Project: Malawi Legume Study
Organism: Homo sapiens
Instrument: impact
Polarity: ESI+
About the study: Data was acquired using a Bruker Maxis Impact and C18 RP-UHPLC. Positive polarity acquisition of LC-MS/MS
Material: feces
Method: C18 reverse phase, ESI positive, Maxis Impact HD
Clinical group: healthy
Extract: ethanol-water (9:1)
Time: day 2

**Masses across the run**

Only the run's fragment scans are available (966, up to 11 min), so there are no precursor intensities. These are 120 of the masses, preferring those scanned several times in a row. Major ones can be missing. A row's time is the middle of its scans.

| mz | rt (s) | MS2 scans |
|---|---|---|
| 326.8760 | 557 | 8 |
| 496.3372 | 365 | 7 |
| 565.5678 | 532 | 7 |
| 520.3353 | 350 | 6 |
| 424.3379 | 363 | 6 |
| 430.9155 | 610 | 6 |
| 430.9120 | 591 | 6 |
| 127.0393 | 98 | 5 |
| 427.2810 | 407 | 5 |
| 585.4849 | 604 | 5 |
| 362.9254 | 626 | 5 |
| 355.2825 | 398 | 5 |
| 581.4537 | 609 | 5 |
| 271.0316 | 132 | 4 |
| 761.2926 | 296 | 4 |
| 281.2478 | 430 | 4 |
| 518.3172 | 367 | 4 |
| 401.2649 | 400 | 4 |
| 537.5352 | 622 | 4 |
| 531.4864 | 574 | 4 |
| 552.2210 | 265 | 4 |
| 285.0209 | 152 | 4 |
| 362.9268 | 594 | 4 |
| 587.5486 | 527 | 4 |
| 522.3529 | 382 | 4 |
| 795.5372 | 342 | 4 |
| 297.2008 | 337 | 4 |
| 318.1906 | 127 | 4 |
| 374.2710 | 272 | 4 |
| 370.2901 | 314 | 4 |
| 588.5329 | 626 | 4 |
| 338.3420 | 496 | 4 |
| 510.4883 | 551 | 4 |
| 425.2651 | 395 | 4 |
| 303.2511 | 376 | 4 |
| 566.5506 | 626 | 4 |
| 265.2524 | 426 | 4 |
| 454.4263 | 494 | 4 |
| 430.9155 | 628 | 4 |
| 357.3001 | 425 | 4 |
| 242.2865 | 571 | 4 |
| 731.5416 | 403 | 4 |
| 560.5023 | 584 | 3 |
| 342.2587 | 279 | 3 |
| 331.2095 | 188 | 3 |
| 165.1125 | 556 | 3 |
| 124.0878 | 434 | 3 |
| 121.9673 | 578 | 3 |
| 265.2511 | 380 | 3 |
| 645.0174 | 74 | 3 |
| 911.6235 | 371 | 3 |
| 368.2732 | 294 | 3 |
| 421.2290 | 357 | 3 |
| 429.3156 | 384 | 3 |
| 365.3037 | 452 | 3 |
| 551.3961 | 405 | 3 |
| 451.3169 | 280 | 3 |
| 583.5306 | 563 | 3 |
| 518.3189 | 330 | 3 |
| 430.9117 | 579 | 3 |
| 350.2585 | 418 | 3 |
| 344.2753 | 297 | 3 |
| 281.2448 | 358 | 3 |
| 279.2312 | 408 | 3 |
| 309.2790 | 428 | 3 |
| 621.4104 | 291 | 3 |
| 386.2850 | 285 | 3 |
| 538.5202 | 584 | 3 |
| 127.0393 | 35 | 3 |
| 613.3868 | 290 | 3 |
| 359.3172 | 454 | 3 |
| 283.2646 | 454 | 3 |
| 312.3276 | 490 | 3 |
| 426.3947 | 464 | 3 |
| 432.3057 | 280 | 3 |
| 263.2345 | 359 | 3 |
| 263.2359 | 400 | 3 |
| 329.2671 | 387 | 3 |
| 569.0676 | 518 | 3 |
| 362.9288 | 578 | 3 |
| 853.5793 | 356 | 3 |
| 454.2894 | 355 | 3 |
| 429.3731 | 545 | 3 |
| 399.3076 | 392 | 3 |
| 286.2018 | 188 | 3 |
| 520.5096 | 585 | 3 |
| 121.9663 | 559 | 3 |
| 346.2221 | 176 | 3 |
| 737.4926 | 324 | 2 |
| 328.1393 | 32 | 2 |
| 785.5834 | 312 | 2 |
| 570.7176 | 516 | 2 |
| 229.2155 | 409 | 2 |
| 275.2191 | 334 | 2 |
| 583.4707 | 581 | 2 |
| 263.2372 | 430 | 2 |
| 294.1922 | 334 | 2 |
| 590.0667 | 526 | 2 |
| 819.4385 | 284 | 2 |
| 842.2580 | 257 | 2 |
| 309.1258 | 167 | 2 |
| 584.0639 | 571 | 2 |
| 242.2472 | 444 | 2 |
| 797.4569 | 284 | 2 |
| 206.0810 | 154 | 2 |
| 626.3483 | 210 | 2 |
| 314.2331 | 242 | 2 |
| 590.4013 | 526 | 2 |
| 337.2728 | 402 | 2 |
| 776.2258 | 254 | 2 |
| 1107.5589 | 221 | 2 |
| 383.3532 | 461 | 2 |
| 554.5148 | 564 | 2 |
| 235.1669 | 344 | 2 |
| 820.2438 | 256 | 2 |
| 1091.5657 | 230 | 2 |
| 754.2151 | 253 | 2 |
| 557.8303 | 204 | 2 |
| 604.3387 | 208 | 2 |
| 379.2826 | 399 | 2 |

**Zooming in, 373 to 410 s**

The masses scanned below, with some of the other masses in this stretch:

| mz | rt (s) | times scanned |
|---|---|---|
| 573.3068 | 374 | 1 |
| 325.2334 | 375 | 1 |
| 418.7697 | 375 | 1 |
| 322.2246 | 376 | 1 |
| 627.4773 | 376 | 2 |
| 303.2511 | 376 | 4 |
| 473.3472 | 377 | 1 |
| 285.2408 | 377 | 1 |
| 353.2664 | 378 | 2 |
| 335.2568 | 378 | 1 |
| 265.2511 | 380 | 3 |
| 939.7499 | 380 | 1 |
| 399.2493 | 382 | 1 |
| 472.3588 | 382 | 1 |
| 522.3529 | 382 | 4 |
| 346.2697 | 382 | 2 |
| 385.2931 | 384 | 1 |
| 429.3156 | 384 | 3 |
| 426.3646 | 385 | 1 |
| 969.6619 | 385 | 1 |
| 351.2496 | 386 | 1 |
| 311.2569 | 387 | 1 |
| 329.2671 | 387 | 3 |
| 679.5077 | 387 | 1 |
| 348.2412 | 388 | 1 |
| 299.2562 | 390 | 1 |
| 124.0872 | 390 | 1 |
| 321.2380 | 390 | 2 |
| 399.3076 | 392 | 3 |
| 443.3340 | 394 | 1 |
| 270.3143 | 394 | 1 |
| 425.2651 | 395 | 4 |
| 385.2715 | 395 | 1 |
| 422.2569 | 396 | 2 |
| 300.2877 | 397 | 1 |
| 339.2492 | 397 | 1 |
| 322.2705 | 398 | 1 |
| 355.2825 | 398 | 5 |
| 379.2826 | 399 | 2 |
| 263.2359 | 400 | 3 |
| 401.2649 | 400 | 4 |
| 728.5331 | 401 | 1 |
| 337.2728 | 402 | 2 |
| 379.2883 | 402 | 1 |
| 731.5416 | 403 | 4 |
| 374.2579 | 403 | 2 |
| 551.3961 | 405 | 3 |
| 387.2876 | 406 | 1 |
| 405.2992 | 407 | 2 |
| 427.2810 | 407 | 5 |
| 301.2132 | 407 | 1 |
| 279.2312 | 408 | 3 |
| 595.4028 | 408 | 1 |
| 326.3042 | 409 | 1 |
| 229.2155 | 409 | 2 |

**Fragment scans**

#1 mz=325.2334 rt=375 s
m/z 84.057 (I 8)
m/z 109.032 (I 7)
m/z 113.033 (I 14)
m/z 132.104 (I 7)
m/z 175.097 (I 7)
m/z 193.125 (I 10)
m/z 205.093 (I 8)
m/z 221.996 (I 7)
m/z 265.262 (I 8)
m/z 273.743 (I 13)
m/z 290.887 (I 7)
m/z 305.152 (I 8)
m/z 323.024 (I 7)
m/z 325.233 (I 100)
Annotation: Composition C17H34NaO4+; not identified further. Another ion of the same compound would help confirm this.

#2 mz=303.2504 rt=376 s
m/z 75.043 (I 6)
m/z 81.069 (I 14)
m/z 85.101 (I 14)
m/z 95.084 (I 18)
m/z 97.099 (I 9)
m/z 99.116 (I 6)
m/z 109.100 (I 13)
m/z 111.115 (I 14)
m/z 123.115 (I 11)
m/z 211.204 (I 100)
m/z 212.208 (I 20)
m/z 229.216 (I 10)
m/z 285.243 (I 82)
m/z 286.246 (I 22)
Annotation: Tentative composition C17H35O4+. This scan alone may not settle the call.
Fragment ions: 285.243 = C17H33O3+ (H2O lost) | 229.216 = C14H29O2+ (C3H6O2 lost) | 211.204 = C14H27O+ (C3H8O3 lost) | 123.115 = C9H15+ | 111.115 = C8H15+ | 109.100 = C8H13+ | 99.116 = C7H15+ | 97.099 = C7H13+ | 95.084 = C7H11+ | 85.101 = C6H13+ | 81.069 = C6H9+ | 75.043 = C3H7O2+

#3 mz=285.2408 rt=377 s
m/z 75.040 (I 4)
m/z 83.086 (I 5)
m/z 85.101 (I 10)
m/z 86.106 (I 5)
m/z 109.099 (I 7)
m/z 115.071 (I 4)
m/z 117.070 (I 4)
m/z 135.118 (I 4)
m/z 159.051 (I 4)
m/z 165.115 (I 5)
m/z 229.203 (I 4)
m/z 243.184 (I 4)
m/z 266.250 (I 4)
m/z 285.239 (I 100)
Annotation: Composition C17H33O3+; not identified further. This scan alone may not settle the call.

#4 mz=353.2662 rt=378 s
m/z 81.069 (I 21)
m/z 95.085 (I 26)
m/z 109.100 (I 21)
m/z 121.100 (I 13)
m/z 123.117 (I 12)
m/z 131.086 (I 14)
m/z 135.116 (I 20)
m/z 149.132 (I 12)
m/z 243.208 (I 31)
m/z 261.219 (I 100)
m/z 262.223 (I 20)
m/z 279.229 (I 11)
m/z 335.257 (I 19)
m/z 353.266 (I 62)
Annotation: Probably MG 18:3, C21H36O4, as [M+H]+.
Fragment ions: 353.266 = C21H37O4+ (precursor) | 335.257 = C21H35O3+ (H2O lost) | 279.229 = C18H31O2+ (C3H6O2 lost) | 261.219 = C18H29O+ (C3H8O3 lost) | 243.208 = C18H27+ | 149.132 = C11H17+ | 135.116 = C10H15+ | 131.086 = C10H11+ | 123.117 = C9H15+ | 121.100 = C9H13+ | 109.100 = C8H13+ | 95.085 = C7H11+ | 81.069 = C6H9+

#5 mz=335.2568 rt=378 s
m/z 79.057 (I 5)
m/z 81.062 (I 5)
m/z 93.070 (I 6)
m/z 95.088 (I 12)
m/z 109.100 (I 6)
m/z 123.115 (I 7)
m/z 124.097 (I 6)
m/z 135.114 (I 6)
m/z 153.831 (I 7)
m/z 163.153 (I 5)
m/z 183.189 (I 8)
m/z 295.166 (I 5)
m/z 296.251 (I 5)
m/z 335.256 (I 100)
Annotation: Tentative composition C21H35O3+.

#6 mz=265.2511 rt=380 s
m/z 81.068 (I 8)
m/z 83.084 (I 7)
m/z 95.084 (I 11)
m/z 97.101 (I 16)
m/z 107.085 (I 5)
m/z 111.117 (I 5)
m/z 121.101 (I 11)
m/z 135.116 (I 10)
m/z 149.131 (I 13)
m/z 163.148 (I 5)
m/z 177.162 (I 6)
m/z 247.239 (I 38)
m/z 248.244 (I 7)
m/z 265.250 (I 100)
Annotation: Likely formula C18H34O2 ([M+H-H2O]+, ion C18H33O+). Class: Fatty Acyls.
Fragment ions: 265.250 = C18H33O+ (precursor) | 247.239 = C18H31+ (H2O lost) | 177.162 = C13H21+ (C5H12O lost) | 163.148 = C12H19+ | 149.131 = C11H17+ | 135.116 = C10H15+ | 121.101 = C9H13+ | 111.117 = C8H15+ | 107.085 = C8H11+ | 97.101 = C7H13+ | 95.084 = C7H11+ | 83.084 = C6H11+ | 81.068 = C6H9+

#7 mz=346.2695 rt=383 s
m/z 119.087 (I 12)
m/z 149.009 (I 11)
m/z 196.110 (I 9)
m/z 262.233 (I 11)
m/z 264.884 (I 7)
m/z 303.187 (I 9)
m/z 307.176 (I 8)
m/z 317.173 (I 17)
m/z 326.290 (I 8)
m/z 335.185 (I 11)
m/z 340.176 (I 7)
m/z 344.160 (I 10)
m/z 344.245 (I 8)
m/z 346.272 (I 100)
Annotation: Composition C20H37NNaO2+; not identified further. Another ion of the same compound would help confirm this.

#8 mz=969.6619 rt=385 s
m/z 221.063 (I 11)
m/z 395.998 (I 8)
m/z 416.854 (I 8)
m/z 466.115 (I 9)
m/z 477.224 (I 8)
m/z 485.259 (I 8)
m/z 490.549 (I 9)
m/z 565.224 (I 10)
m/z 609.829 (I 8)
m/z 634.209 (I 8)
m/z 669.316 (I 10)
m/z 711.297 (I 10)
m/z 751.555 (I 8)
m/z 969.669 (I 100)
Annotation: Composition C48H98NaO17+; not identified further. Another ion of the same compound would help confirm this.

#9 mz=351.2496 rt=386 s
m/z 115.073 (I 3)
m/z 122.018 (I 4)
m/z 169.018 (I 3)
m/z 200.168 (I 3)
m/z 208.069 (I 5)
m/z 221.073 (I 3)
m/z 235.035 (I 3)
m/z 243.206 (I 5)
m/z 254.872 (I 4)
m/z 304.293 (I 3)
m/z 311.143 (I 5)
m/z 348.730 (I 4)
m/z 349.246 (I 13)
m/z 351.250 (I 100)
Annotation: Composition C19H36NaO4+; not identified further. Another ion of the same compound would help confirm this.

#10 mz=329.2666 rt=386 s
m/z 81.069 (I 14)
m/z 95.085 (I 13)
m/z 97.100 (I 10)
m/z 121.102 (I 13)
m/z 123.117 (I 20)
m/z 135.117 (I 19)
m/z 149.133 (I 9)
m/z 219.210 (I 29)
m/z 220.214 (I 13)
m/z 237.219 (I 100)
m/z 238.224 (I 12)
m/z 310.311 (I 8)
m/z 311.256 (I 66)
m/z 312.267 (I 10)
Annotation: Probably MG 16:1, C19H36O4, as [M+H]+.
Fragment ions: 311.256 = C19H35O3+ (H2O lost) | 237.219 = C16H29O+ (C3H8O3 lost) | 219.210 = C16H27+ | 149.133 = C11H17+ | 135.117 = C10H15+ | 123.117 = C9H15+ | 121.102 = C9H13+ | 97.100 = C7H13+ | 95.085 = C7H11+ | 81.069 = C6H9+

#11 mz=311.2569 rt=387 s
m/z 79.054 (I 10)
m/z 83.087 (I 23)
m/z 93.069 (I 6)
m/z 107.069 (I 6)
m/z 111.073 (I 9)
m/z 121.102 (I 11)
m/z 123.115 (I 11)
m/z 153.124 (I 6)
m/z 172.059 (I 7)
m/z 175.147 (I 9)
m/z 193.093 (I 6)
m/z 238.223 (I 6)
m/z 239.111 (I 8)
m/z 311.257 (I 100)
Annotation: Tentative composition C19H35O3+. This scan alone may not settle the call.

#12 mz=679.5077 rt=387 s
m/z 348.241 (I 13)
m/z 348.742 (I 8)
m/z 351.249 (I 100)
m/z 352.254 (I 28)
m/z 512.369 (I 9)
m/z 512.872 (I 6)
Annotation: Comes out with scan 10, and together they fit one molecule, C19H36O4, as [M+H]+ there and [2M+Na]+ here. That would make the ion C38H72NaO8+.

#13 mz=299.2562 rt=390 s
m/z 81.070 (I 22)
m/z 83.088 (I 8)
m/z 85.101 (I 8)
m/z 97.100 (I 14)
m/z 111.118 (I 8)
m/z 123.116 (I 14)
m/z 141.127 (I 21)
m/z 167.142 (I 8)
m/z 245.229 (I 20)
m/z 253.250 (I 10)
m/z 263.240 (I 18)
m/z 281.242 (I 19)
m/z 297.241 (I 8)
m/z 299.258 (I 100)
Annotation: Tentative composition C18H35O3+.

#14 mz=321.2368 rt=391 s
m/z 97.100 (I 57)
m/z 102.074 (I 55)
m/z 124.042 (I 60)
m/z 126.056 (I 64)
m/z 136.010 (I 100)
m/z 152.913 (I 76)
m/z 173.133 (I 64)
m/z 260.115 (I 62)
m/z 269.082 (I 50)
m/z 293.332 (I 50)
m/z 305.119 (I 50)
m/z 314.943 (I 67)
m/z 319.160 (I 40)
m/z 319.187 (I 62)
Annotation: Tentative composition C18H34NaO3+. This scan alone may not settle the call.

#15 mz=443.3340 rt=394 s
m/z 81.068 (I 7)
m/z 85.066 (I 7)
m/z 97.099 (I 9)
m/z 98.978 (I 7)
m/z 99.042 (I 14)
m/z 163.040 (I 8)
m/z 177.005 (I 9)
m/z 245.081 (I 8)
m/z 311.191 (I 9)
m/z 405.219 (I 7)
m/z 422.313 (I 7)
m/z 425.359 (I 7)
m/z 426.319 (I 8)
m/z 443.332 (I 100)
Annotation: Composition C23H48NaO6+; not identified further. Another ion of the same compound would help confirm this.

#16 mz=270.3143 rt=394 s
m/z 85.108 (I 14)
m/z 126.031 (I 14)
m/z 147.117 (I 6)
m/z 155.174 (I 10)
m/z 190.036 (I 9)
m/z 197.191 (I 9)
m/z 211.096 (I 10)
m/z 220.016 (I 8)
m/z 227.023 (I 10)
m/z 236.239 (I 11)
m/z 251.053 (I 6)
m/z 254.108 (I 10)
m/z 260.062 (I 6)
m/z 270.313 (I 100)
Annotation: Tentative composition C18H40N+. This scan alone may not settle the call.

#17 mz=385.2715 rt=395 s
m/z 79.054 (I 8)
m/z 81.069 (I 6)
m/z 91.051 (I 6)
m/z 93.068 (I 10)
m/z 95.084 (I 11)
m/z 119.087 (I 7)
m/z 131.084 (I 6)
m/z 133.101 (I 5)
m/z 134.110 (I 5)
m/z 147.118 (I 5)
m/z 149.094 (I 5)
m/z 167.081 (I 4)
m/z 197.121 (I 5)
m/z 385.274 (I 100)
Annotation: Tentative composition C25H37O3+. This scan alone may not settle the call.
Fragment ions: 385.274 = C25H37O3+ (precursor) | 149.094 = C10H13O+ | 147.118 = C11H15+ | 133.101 = C10H13+ | 131.084 = C10H11+ | 119.087 = C9H11+ | 95.084 = C7H11+ | 93.068 = C7H9+ | 81.069 = C6H9+ | 79.054 = C6H7+

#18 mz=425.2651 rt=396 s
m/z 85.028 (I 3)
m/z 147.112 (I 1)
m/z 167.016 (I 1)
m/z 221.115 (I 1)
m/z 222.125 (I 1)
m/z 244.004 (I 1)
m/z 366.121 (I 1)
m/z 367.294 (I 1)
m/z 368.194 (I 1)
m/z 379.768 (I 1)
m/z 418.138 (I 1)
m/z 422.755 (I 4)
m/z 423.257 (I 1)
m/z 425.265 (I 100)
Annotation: Tentative composition C27H37O4+. This scan alone may not settle the call.

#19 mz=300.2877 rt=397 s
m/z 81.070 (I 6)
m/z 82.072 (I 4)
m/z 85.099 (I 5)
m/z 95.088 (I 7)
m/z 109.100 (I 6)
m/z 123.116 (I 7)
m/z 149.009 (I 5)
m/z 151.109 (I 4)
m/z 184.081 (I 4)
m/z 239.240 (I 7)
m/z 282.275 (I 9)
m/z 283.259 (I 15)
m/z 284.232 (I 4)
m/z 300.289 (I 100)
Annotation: Likely Palmitoylethanolamide, CCCCCCCCCCCCCCCC(=O)NCCO or a close isomer (C18H37NO2, [M+H]+).

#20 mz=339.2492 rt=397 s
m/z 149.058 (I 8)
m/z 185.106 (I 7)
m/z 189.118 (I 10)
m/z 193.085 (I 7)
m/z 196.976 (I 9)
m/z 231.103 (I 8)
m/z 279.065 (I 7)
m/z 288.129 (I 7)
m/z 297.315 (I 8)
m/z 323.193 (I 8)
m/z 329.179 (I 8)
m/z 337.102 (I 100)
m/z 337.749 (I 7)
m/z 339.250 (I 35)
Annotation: Tentative composition C20H35O4+. This scan alone may not settle the call. Some main peaks are unassigned, so the spectrum may be mixed.

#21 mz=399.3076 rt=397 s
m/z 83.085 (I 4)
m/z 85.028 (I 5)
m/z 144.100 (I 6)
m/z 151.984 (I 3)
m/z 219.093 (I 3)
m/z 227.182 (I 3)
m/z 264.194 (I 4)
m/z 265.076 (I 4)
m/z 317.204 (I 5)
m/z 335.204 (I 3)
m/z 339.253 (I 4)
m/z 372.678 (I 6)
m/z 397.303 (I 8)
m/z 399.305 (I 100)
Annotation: Composition C21H44NaO5+; not identified further. Another ion of the same compound would help confirm this.

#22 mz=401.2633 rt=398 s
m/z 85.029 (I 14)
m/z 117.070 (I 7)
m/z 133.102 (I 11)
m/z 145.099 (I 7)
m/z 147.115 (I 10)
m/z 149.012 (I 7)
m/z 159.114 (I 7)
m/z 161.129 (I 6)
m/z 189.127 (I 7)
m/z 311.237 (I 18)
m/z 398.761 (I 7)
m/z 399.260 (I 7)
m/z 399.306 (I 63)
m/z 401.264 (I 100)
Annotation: Tentative composition C23H38NaO4+. Another ion of the same compound would help confirm this.
Fragment ions: 401.264 = C23H38NaO4+ (precursor) | 189.127 = C13H17O+ | 133.102 = C10H13+ | 117.070 = C9H9+ | 85.029 = C4H5O2+

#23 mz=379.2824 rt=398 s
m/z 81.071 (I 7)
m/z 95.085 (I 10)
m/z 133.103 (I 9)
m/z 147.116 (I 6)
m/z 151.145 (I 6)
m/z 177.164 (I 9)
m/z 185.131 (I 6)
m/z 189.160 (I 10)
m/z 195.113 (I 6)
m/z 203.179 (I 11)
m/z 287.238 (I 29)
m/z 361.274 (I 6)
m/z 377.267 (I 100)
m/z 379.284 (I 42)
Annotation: Tentative composition C23H39O4+.

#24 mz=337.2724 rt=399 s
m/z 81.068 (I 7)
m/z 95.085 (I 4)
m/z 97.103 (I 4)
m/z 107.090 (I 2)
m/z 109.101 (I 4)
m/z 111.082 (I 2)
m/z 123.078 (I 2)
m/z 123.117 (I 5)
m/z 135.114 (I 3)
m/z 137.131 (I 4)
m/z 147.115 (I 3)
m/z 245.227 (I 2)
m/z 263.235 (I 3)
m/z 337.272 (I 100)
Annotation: A weak lead: MG 18:2, C21H38O4, [M+H-H2O]+.
Fragment ions: 337.272 = C21H37O3+ (precursor) | 263.235 = C18H31O+ (C3H6O2 lost) | 245.227 = C18H29+ (C3H8O3 lost) | 147.115 = C11H15+ | 137.131 = C10H17+ | 123.117 = C9H15+ | 111.082 = C7H11O+ | 109.101 = C8H13+ | 97.103 = C7H13+ | 95.085 = C7H11+ | 81.068 = C6H9+

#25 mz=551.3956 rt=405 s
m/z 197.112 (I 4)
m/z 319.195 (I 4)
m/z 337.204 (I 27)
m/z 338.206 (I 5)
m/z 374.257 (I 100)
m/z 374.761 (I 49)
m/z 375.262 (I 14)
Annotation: Tentative composition C31H56N2O4P+. Another ion of the same compound would help confirm this.

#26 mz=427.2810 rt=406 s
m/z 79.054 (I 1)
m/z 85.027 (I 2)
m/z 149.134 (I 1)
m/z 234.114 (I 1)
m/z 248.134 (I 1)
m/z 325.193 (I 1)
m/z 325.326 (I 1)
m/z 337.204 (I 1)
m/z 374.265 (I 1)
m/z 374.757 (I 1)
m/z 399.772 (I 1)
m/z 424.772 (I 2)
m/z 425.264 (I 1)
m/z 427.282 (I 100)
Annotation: Tentative composition C25H40NaO4+. This scan alone may not settle the call.

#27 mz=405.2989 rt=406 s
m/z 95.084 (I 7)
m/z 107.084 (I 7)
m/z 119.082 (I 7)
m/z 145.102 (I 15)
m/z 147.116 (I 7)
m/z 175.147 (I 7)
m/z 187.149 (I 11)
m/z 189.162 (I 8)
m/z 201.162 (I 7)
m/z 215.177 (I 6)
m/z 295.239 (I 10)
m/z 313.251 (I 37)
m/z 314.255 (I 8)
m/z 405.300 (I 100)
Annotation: Likely formula C25H40O4 ([M+H]+, ion C25H41O4+).
Fragment ions: 405.300 = C25H41O4+ (precursor) | 313.251 = C22H33O+ (C3H8O3 lost) | 295.239 = C22H31+ | 215.177 = C16H23+ | 201.162 = C15H21+ | 189.162 = C14H21+ | 187.149 = C14H19+ | 175.147 = C13H19+ | 147.116 = C11H15+ | 145.102 = C11H13+ | 107.084 = C8H11+ | 95.084 = C7H11+

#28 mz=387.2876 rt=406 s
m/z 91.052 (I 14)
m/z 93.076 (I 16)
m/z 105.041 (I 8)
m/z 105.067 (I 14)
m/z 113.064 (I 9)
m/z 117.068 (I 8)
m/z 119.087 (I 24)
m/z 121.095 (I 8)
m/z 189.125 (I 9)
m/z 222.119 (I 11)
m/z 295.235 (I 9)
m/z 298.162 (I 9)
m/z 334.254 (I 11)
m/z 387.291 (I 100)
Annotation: Tentative composition C25H39O3+. Another ion of the same compound would help confirm this.

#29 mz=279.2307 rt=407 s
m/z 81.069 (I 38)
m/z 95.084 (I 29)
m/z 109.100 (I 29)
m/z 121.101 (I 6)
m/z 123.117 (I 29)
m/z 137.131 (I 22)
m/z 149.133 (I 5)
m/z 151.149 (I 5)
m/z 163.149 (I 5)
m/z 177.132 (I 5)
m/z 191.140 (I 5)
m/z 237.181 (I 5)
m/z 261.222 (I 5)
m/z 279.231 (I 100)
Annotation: Probably FA 18:3, C18H30O2, as [M+H]+.
Fragment ions: 279.231 = C18H31O2+ (precursor) | 261.222 = C18H29O+ (H2O lost) | 163.149 = C12H19+ | 151.149 = C11H19+ | 149.133 = C11H17+ | 137.131 = C10H17+ | 123.117 = C9H15+ | 121.101 = C9H13+ | 109.100 = C8H13+ | 95.084 = C7H11+ | 81.069 = C6H9+

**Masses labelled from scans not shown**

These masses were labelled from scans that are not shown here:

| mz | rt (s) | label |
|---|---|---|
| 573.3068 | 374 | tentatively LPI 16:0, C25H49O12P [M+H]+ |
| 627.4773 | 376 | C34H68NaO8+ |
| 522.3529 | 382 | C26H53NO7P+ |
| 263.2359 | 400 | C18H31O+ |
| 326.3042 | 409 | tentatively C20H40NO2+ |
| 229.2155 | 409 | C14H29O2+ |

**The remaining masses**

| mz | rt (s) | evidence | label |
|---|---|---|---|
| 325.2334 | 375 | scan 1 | probably C17H34NaO4+ |
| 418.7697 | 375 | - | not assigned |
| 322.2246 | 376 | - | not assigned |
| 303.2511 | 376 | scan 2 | tentatively C17H35O4+ |
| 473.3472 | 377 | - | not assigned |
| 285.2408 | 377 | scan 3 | probably C17H33O3+ |
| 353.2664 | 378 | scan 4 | likely MG 18:3, C21H36O4 [M+H]+ |
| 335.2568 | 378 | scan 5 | tentatively C21H35O3+ |
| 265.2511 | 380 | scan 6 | probably C18H34O2 [M+H-H2O]+ |
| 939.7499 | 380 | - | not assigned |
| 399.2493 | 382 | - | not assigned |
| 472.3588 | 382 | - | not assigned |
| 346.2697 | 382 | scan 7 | probably C20H37NNaO2+ |
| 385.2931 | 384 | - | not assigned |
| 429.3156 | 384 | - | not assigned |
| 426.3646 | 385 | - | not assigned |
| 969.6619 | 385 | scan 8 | probably C48H98NaO17+ |
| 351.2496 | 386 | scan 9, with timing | probably [M+Na]+ of the molecule that gives 329.2671 (likely MG 16:1) |
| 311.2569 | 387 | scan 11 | tentatively C19H35O3+ |
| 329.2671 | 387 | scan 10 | likely MG 16:1, C19H36O4 [M+H]+ |
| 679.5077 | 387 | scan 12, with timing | probably [2M+Na]+ of the molecule that gives 329.2671 (likely MG 16:1) |
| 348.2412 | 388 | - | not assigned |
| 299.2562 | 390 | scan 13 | tentatively C18H35O3+ |
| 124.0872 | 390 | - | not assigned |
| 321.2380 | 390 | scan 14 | tentatively C18H34NaO3+ |
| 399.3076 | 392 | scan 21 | probably C21H44NaO5+ |
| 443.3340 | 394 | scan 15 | probably C23H48NaO6+ |
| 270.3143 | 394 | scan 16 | tentatively C18H40N+ |
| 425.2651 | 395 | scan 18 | tentatively C27H37O4+ |
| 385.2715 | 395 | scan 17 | tentatively C25H37O3+ |
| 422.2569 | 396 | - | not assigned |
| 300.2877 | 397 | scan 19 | likely Palmitoylethanolamide or an isomer, C18H37NO2 [M+H]+ |
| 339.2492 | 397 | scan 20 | tentatively C20H35O4+ (the spectrum may be mixed) |
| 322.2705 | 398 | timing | probably [M+Na]+ of the molecule that gives 300.2877 (likely Palmitoylethanolamide or an isomer) |
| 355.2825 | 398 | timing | probably [M+H]+ of the molecule that gives 337.2728 (tentatively MG 18:2) |
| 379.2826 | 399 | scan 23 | tentatively C23H39O4+ |
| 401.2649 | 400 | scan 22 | tentatively C23H38NaO4+ |
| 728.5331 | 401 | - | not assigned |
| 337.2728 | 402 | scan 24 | tentatively MG 18:2, C21H38O4 [M+H-H2O]+ |
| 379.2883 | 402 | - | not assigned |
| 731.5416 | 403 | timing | probably [2M+Na]+ of the molecule that gives 337.2728 (tentatively MG 18:2) |
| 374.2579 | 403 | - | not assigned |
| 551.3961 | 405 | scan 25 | tentatively C31H56N2O4P+ |
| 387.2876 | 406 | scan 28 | tentatively C25H39O3+ |
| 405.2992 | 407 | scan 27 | probably C25H40O4 [M+H]+ |
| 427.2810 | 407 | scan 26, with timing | probably [M+Na]+ of the molecule that gives 405.2992 (C25H40O4) |
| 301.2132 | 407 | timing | probably [M+Na]+ of the molecule that gives 279.2312 (likely FA 18:3) |
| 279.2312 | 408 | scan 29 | likely FA 18:3, C18H30O2 [M+H]+ |
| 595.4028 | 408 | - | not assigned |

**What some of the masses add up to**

- At 387 s, 3 masses probably come from one molecule, likely MG 16:1 (C19H36O4): 329.2671 [M+H]+, 351.2496 [M+Na]+ and 679.5077 [2M+Na]+.
- At 397 s, 2 masses probably come from one molecule, likely Palmitoylethanolamide or an isomer (C18H37NO2): 300.2877 [M+H]+ and 322.2705 [M+Na]+.
- At 402 s, 3 masses probably come from one molecule, tentatively MG 18:2 (C21H38O4): 337.2728 [M+H-H2O]+, 355.2825 [M+H]+ and 731.5416 [2M+Na]+.
- At 407 s, 2 masses probably come from one molecule, C25H40O4: 405.2992 [M+H]+ and 427.2810 [M+Na]+.
- At 408 s, 2 masses probably come from one molecule, likely FA 18:3 (C18H30O2): 279.2312 [M+H]+ and 301.2132 [M+Na]+.